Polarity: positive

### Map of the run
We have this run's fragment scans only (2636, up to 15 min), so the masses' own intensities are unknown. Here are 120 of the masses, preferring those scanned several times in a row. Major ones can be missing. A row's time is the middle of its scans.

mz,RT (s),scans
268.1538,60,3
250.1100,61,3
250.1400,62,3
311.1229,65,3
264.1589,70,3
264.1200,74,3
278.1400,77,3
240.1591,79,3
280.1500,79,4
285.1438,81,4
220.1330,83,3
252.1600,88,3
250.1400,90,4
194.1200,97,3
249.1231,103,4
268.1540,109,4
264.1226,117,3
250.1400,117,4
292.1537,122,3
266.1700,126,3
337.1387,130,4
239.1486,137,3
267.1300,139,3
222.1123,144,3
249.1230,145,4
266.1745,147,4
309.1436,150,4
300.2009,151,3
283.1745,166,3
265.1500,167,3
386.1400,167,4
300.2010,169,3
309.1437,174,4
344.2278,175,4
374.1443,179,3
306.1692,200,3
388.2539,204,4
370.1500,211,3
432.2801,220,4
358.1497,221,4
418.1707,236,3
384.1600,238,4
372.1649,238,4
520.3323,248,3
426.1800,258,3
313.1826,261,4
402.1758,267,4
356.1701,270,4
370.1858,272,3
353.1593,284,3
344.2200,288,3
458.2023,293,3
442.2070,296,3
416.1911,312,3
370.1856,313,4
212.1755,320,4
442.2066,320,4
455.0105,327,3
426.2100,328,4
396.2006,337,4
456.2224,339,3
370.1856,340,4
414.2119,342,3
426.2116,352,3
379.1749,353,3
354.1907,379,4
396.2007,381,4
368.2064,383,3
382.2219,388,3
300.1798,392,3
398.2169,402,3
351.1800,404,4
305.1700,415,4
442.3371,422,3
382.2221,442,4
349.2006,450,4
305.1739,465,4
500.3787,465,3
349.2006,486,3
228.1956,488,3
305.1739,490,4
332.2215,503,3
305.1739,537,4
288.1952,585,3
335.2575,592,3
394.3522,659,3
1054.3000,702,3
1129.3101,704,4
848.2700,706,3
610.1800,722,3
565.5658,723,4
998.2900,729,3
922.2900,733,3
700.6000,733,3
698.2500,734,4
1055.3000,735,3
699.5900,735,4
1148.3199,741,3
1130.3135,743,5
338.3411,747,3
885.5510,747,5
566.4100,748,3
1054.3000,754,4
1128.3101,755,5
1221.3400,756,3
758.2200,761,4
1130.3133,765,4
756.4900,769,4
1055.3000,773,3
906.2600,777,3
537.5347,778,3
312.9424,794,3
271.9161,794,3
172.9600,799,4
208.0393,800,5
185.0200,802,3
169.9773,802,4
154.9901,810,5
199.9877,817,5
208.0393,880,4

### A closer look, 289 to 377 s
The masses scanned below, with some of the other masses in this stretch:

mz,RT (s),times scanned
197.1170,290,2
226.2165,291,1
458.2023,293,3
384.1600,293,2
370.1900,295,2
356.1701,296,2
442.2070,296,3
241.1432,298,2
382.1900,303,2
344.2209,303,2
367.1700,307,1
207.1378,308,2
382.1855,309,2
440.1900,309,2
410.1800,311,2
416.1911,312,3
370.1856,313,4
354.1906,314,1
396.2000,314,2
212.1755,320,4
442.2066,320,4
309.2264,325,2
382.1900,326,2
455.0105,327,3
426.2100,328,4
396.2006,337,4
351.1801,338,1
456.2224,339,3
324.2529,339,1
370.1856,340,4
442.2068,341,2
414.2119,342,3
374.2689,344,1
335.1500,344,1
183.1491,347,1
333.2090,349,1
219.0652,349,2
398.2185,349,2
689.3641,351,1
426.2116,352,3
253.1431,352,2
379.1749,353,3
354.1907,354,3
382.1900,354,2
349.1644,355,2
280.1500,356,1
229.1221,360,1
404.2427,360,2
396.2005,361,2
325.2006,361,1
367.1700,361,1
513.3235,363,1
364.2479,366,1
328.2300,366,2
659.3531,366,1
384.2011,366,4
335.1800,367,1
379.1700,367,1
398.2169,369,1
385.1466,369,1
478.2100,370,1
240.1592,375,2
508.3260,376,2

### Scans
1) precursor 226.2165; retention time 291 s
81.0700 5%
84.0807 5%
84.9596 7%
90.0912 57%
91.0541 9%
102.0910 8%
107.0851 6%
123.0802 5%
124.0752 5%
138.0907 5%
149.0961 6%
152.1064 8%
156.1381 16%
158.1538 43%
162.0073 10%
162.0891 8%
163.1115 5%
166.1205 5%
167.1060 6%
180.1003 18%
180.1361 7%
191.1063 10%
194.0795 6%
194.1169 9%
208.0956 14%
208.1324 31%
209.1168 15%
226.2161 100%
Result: Best ion formula, uncertain: C14H28NO+. This spectrum alone may not be enough to confirm it.

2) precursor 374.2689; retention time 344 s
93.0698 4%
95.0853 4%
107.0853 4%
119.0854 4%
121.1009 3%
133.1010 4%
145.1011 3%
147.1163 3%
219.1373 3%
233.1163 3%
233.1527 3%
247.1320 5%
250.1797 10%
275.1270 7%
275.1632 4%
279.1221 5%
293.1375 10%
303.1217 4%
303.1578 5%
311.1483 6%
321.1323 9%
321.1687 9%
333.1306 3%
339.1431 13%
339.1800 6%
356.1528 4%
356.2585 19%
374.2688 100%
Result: Ion C23H36NO3+, likely [M+H]+ of C23H35NO3; structure open. Confidence 0.77.
Peak formulas, by exact mass:
  m/z 374.2688 C23H36NO3+ (precursor)
  m/z 356.2585 C23H34NO2+
  m/z 275.1632 C17H23O3+
  m/z 250.1797 C15H24NO2+
  m/z 247.1320 C15H19O3+
  m/z 233.1527 C15H21O2+
  m/z 233.1163 C14H17O3+
  m/z 219.1373 C14H19O2+
  m/z 147.1163 C11H15+
  m/z 119.0854 C9H11+
  m/z 107.0853 C8H11+
  m/z 95.0853 C7H11+
  m/z 93.0698 C7H9+

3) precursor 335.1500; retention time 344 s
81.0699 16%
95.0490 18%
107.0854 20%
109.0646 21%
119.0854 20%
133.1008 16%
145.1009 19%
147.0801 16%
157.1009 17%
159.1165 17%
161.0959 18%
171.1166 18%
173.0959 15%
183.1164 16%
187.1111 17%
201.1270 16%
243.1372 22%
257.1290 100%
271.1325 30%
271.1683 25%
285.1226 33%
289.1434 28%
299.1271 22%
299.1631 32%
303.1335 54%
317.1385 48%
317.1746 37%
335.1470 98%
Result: Ion formula C18H23O6+; adduct and structure open. Confidence 0.91.
Peak formulas, by exact mass:
  m/z 335.1470 C18H23O6+ (precursor)
  m/z 317.1385 C18H21O5+
  m/z 299.1271 C18H19O4+
  m/z 289.1434 C17H21O4+
  m/z 271.1325 C17H19O3+
  m/z 243.1372 C16H19O2+
  m/z 201.1270 C14H17O+
  m/z 187.1111 C13H15O+
  m/z 183.1164 C14H15+
  m/z 173.0959 C12H13O+
  m/z 171.1166 C13H15+
  m/z 161.0959 C11H13O+
  m/z 159.1165 C12H15+
  m/z 157.1009 C12H13+
  m/z 147.0801 C10H11O+
  m/z 119.0854 C9H11+
  m/z 109.0646 C7H9O+
  m/z 107.0854 C8H11+
  m/z 95.0490 C6H7O+
  m/z 81.0699 C6H9+

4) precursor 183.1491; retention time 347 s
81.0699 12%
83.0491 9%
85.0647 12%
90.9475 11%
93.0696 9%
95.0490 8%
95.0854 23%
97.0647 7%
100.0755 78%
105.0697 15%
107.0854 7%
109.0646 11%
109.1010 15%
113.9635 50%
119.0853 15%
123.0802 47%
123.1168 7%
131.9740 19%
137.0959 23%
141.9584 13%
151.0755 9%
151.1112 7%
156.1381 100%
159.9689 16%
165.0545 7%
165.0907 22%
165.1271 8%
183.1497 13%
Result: Ion C10H19N2O+, likely [M+H]+ of C10H18N2O; structure open. Confidence 0.79.
Peak formulas, by exact mass:
  m/z 183.1497 C10H19N2O+ (precursor)
  m/z 156.1381 C9H18NO+
  m/z 137.0959 C9H13O+
  m/z 123.1168 C9H15+
  m/z 123.0802 C8H11O+
  m/z 119.0853 C9H11+
  m/z 109.1010 C8H13+
  m/z 109.0646 C7H9O+
  m/z 107.0854 C8H11+
  m/z 105.0697 C8H9+
  m/z 100.0755 C5H10NO+
  m/z 97.0647 C6H9O+
  m/z 95.0854 C7H11+
  m/z 95.0490 C6H7O+
  m/z 93.0696 C7H9+
  m/z 85.0647 C5H9O+
  m/z 83.0491 C5H7O+
  m/z 81.0699 C6H9+

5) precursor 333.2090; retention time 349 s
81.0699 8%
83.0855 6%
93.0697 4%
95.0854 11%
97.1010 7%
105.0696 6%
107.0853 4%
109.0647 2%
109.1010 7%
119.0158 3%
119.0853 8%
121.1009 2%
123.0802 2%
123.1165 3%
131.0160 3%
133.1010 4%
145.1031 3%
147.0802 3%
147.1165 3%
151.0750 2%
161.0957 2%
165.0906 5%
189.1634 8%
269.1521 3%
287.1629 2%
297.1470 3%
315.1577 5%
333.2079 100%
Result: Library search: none. Formula candidates: C17H33O4S+ 0.86; C20H30ClN2+ 0.14. Top candidate: [M+H]+ of C17H32O4S. Assuming C17H33O4S+: assigned ions: 189.1634 C14H21+, 165.0906 C10H13O2+, 161.0957 C11H13O+, 151.0750 C9H11O2+, 147.1165 C11H15+, 147.0802 C10H11O+, 131.0160 C5H7O2S+, 123.1165 C9H15+, 123.0802 C8H11O+, 119.0853 C9H11+, 119.0158 C4H7O2S+, 109.1010 C8H13+, 109.0647 C7H9O+, 107.0853 C8H11+, 105.0696 C8H9+, 97.1010 C7H13+, 95.0854 C7H11+, 93.0697 C7H9+, 83.0855 C6H11+, 81.0699 C6H9+.

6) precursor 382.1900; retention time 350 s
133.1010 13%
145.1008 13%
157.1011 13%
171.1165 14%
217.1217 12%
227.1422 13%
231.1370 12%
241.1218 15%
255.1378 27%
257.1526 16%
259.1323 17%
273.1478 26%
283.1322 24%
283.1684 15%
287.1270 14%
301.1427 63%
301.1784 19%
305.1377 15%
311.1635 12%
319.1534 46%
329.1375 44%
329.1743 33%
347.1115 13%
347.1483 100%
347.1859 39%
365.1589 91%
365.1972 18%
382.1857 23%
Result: Likely metal adduct ion. Confidence 0.83.

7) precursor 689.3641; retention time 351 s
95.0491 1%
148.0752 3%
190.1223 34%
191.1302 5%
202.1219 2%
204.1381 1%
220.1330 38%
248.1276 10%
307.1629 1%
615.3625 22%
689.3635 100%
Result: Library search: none. Formula candidates: C36H53N2O11+ 0.25. Neutral losses: C2H2O3 to 615.3625.

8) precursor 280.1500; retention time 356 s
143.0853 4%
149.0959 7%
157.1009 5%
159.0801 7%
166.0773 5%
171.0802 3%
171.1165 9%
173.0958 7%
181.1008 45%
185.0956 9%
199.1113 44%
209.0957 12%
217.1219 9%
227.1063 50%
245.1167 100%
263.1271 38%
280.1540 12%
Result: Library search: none. No formula scored well.

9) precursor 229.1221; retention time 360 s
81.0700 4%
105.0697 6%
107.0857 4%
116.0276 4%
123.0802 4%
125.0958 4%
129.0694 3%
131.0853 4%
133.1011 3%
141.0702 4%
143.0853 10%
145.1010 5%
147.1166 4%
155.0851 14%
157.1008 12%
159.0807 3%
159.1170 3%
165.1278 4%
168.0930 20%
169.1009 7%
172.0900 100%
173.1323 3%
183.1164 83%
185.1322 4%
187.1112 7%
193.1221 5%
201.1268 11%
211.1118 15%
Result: Ion formula C15H17O2+; adduct and structure open. Confidence 1.00.
Peak formulas, by exact mass:
  m/z 211.1118 C15H15O+
  m/z 201.1268 C14H17O+
  m/z 187.1112 C13H15O+
  m/z 185.1322 C14H17+
  m/z 183.1164 C14H15+
  m/z 169.1009 C13H13+
  m/z 168.0930 C13H12+•
  m/z 157.1008 C12H13+
  m/z 155.0851 C12H11+
  m/z 147.1166 C11H15+
  m/z 143.0853 C11H11+
  m/z 105.0697 C8H9+

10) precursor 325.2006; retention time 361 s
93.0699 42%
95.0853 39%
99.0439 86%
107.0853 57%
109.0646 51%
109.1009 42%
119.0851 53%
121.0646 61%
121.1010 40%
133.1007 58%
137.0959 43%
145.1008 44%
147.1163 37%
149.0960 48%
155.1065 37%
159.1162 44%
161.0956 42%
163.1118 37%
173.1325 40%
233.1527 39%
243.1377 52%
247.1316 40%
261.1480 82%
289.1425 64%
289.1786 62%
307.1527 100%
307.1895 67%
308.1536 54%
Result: Best ion formula, uncertain: C18H29O5+. This spectrum alone may not be enough to confirm it. Confidence 0.54.
Peak formulas, by exact mass:
  m/z 307.1895 C18H27O4+
  m/z 289.1786 C18H25O3+
  m/z 261.1480 C16H21O3+
  m/z 247.1316 C15H19O3+
  m/z 243.1377 C16H19O2+
  m/z 233.1527 C15H21O2+
  m/z 173.1325 C13H17+
  m/z 163.1118 C11H15O+
  m/z 161.0956 C11H13O+
  m/z 159.1162 C12H15+
  m/z 155.1065 C9H15O2+
  m/z 149.0960 C10H13O+
  m/z 147.1163 C11H15+
  m/z 137.0959 C9H13O+
  m/z 121.0646 C8H9O+
  m/z 119.0851 C9H11+
  m/z 109.1009 C8H13+
  m/z 109.0646 C7H9O+
  m/z 107.0853 C8H11+
  m/z 99.0439 C5H7O2+
  m/z 95.0853 C7H11+
  m/z 93.0699 C7H9+

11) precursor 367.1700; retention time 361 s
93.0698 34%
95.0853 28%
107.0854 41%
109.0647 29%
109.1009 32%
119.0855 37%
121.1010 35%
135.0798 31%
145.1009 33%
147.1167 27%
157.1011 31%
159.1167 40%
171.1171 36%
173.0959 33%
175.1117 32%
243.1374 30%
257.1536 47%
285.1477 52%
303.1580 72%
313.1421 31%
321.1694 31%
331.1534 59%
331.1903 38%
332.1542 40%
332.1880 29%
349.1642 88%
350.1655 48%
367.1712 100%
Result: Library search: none. No formula scored well. Small ions: 171.1171 C13H15+, 159.1167 C12H15+, 157.1011 C12H13+, 147.1167 C11H15+, 135.0798 C9H11O+, 119.0855 C9H11+, 109.1009 C8H13+, 109.0647 C7H9O+, 107.0854 C8H11+, 95.0853 C7H11+, 93.0698 C7H9+.

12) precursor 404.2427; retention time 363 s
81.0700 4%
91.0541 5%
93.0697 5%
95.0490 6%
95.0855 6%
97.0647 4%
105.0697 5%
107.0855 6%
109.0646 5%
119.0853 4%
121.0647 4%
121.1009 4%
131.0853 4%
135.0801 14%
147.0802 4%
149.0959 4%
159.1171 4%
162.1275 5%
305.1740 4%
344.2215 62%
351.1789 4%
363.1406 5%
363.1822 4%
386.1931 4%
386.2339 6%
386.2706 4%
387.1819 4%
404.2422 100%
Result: Ion C23H34NO5+, likely [M+H]+ of C23H33NO5; structure open. Confidence 0.81.
Peak formulas, by exact mass:
  m/z 404.2422 C23H34NO5+ (precursor)
  m/z 344.2215 C21H30NO3+
  m/z 305.1740 C18H25O4+
  m/z 162.1275 C11H16N+
  m/z 159.1171 C12H15+
  m/z 149.0959 C10H13O+
  m/z 147.0802 C10H11O+
  m/z 135.0801 C9H11O+
  m/z 131.0853 C10H11+
  m/z 121.0647 C8H9O+
  m/z 119.0853 C9H11+
  m/z 109.0646 C7H9O+
  m/z 107.0855 C8H11+
  m/z 105.0697 C8H9+
  m/z 97.0647 C6H9O+
  m/z 95.0855 C7H11+
  m/z 95.0490 C6H7O+
  m/z 93.0697 C7H9+
  m/z 91.0541 C7H7+
  m/z 81.0700 C6H9+

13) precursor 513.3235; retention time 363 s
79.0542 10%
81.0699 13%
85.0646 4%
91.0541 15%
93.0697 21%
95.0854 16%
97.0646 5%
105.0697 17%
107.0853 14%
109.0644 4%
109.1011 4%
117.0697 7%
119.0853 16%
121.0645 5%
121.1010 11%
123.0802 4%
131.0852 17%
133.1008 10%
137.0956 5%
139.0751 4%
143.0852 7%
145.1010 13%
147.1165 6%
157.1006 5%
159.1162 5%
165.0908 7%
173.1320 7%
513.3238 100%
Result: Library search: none. Formula candidates: C28H49O6S+ 0.81. Top candidate: [M+H]+ of C28H48O6S. Assuming C28H49O6S+: assigned product ions: 173.1320 C13H17+, 165.0908 C10H13O2+, 159.1162 C12H15+, 157.1006 C12H13+, 147.1165 C11H15+, 143.0852 C11H11+, 139.0751 C8H11O2+, 137.0956 C9H13O+, 131.0852 C10H11+, 123.0802 C8H11O+, 121.0645 C8H9O+, 119.0853 C9H11+, 117.0697 C9H9+, 109.1011 C8H13+, 109.0644 C7H9O+, 107.0853 C8H11+, 105.0697 C8H9+, 97.0646 C6H9O+, 95.0854 C7H11+, 93.0697 C7H9+, 91.0541 C7H7+, 85.0646 C5H9O+, 81.0699 C6H9+, 79.0542 C6H7+.

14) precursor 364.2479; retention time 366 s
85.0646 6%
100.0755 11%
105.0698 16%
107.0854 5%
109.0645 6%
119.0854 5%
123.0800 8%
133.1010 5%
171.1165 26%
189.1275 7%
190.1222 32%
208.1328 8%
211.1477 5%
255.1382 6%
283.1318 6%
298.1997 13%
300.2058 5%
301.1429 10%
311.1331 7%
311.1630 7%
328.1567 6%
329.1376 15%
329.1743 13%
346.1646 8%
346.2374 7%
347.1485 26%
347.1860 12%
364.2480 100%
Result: Best ion formula, uncertain: C21H34NO4+. Confidence 0.77.
Peak formulas, by exact mass:
  m/z 364.2480 C21H34NO4+ (precursor)
  m/z 346.2374 C21H32NO3+
  m/z 208.1328 C12H18NO2+
  m/z 190.1222 C12H16NO+
  m/z 189.1275 C13H17O+
  m/z 171.1165 C13H15+
  m/z 123.0800 C8H11O+
  m/z 119.0854 C9H11+
  m/z 109.0645 C7H9O+
  m/z 107.0854 C8H11+
  m/z 105.0698 C8H9+
  m/z 100.0755 C5H10NO+
  m/z 85.0646 C5H9O+

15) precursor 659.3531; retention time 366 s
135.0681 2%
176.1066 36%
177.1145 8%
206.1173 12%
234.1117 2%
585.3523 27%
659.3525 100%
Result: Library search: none. Formula candidates: C35H51N2O10+ 0.32. Neutral losses: C2H2O3 to 585.3523.

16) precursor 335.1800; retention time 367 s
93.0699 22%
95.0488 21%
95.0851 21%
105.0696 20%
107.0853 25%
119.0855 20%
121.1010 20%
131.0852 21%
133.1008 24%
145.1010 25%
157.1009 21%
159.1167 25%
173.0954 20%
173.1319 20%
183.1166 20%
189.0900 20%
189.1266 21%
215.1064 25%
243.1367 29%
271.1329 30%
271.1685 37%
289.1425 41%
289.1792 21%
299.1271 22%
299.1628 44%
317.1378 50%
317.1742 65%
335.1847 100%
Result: Reads as calcium adduct ion (CaC14H33NO3S+). Confidence 0.58.

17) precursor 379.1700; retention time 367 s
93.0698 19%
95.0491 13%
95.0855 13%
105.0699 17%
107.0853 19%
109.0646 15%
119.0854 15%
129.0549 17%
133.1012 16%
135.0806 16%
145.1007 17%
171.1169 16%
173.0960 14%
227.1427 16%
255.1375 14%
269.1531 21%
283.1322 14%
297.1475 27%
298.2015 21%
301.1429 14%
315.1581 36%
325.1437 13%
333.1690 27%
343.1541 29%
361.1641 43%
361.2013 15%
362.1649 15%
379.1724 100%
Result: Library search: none. No formula scored well. Small ions: 171.1169 C13H15+, 135.0806 C9H11O+, 119.0854 C9H11+, 109.0646 C7H9O+, 107.0853 C8H11+, 105.0699 C8H9+, 95.0855 C7H11+, 95.0491 C6H7O+, 93.0698 C7H9+.

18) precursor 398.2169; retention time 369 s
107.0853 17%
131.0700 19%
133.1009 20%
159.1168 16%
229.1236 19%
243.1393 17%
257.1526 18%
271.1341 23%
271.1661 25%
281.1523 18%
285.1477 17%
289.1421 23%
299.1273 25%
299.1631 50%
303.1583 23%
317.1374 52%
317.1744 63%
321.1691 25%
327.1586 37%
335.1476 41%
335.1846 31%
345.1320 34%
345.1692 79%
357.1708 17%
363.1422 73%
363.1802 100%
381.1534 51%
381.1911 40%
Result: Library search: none. No formula scored well. Neutral losses: NH3 to 381.1911, H2O + NH3 to 363.1802. Small ions: 159.1168 C12H15+, 131.0700 C6H11O3+, 107.0853 C8H11+.

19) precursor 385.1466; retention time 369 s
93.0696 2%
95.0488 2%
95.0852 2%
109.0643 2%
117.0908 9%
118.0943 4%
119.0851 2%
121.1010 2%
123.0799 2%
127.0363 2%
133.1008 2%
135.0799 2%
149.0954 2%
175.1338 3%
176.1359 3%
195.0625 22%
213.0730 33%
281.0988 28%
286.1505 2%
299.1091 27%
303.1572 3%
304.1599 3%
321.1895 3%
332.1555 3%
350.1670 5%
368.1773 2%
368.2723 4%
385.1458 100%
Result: Tentatively CC(O)CC(=O)OC(C)CC(=O)OC(C)CC(=O)OC(C)CC(=O)O or a related isomer (C16H26O9, [M+Na]+). Confidence 0.51. Likely class: Carboxylic acids and derivatives.
Chance of each structure for C16H26O9 [M+Na]+:
  CC(O)CC(=O)OC(C)CC(=O)OC(C)CC(=O)OC(C)CC(=O)O 40%
  none of these 60%
Peak formulas, by exact mass:
  m/z 385.1458 C16H26NaO9+ (precursor)
  m/z 299.1091 C12H20NaO7+
  m/z 281.0988 C12H18NaO6+
  m/z 213.0730 C8H14NaO5+
  m/z 195.0625 C8H12NaO4+
  m/z 149.0954 C10H13O+
  m/z 135.0799 C9H11O+
  m/z 127.0363 C4H8NaO3+
  m/z 123.0799 C8H11O+
  m/z 119.0851 C9H11+
  m/z 117.0908 C6H13O2+
  m/z 109.0643 C7H9O+
  m/z 95.0852 C7H11+
  m/z 95.0488 C6H7O+
  m/z 93.0696 C7H9+

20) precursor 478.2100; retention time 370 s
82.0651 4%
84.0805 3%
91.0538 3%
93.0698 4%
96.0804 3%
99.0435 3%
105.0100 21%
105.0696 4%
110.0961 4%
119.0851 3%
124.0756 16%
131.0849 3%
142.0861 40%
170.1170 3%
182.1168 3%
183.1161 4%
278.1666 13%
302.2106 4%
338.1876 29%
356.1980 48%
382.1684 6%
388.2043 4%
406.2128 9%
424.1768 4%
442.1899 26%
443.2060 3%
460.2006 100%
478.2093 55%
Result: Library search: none. No formula scored well. Small ions: 142.0861 C7H12NO2+, 124.0756 C7H10NO+.

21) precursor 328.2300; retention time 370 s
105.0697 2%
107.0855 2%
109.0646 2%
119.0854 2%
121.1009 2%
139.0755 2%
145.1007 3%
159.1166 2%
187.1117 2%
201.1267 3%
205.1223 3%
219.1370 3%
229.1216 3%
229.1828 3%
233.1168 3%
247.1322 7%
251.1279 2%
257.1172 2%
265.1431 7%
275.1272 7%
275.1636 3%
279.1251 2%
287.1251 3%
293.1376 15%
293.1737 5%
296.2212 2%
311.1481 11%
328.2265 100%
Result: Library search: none. No formula scored well. Small ions: 139.0755 C8H11O2+, 119.0854 C9H11+, 109.0646 C7H9O+, 107.0855 C8H11+, 105.0697 C8H9+.

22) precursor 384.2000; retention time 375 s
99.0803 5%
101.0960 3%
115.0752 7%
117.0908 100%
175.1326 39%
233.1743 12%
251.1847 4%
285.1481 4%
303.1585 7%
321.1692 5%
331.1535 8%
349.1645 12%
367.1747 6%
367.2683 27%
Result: Ion C19H30NO7+, likely [M+NH4]+ of C19H26O7; structure open. Confidence 0.90.
Peak formulas, by exact mass:
  m/z 367.1747 C19H27O7+
  m/z 349.1645 C19H25O6+
  m/z 331.1535 C19H23O5+
  m/z 321.1692 C18H25O5+
  m/z 303.1585 C18H23O4+
  m/z 285.1481 C18H21O3+
  m/z 233.1743 C12H25O4+
  m/z 175.1326 C9H19O3+
  m/z 117.0908 C6H13O2+
  m/z 115.0752 C6H11O2+
  m/z 99.0803 C6H11O+

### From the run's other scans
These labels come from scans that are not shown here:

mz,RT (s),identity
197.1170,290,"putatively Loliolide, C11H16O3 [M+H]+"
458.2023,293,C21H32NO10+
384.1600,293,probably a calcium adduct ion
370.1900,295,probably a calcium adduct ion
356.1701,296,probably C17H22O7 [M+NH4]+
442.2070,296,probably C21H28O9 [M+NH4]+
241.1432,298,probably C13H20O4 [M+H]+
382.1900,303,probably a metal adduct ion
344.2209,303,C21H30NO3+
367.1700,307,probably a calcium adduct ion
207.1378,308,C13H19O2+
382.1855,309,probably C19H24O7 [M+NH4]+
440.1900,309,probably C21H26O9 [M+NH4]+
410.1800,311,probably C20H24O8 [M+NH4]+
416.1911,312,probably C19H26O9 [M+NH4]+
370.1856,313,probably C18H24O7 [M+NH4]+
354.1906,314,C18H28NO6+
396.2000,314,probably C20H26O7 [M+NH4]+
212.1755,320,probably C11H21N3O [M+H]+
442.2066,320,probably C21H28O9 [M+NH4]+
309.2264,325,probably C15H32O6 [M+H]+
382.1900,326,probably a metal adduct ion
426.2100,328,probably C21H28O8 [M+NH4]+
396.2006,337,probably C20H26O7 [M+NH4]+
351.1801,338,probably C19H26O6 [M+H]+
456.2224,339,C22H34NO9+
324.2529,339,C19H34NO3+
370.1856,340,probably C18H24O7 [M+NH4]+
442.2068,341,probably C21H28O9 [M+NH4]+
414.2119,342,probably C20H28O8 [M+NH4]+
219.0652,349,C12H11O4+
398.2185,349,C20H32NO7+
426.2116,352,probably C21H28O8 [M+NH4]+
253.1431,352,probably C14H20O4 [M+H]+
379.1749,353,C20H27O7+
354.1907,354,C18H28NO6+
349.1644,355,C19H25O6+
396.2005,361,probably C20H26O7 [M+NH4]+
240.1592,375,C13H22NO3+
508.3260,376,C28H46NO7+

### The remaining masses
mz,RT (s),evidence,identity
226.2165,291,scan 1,tentatively C14H28NO+
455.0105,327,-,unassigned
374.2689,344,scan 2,probably C23H35NO3 [M+H]+
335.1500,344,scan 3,C18H23O6+
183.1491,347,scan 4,probably C10H18N2O [M+H]+
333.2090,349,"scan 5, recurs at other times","unassigned (perhaps background, or a peak's tail)"
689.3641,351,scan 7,unassigned
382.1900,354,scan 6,probably a metal adduct ion
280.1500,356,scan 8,unassigned
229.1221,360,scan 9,C15H17O2+
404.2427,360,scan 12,probably C23H33NO5 [M+H]+
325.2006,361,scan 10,tentatively C18H29O5+
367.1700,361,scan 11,unassigned
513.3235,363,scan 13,unassigned
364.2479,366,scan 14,tentatively C21H34NO4+
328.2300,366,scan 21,unassigned
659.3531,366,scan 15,unassigned
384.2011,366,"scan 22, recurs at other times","probably C19H26O7 [M+NH4]+ (perhaps background, or a peak's tail)"
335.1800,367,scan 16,probably a calcium adduct ion
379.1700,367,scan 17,unassigned
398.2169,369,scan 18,unassigned
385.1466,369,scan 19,"tentatively CC(O)CC(=O)OC(C)CC(=O)OC(C)CC(=O)OC(C)CC(=O)O or an isomer, C16H26O9 [M+Na]+"
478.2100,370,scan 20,unassigned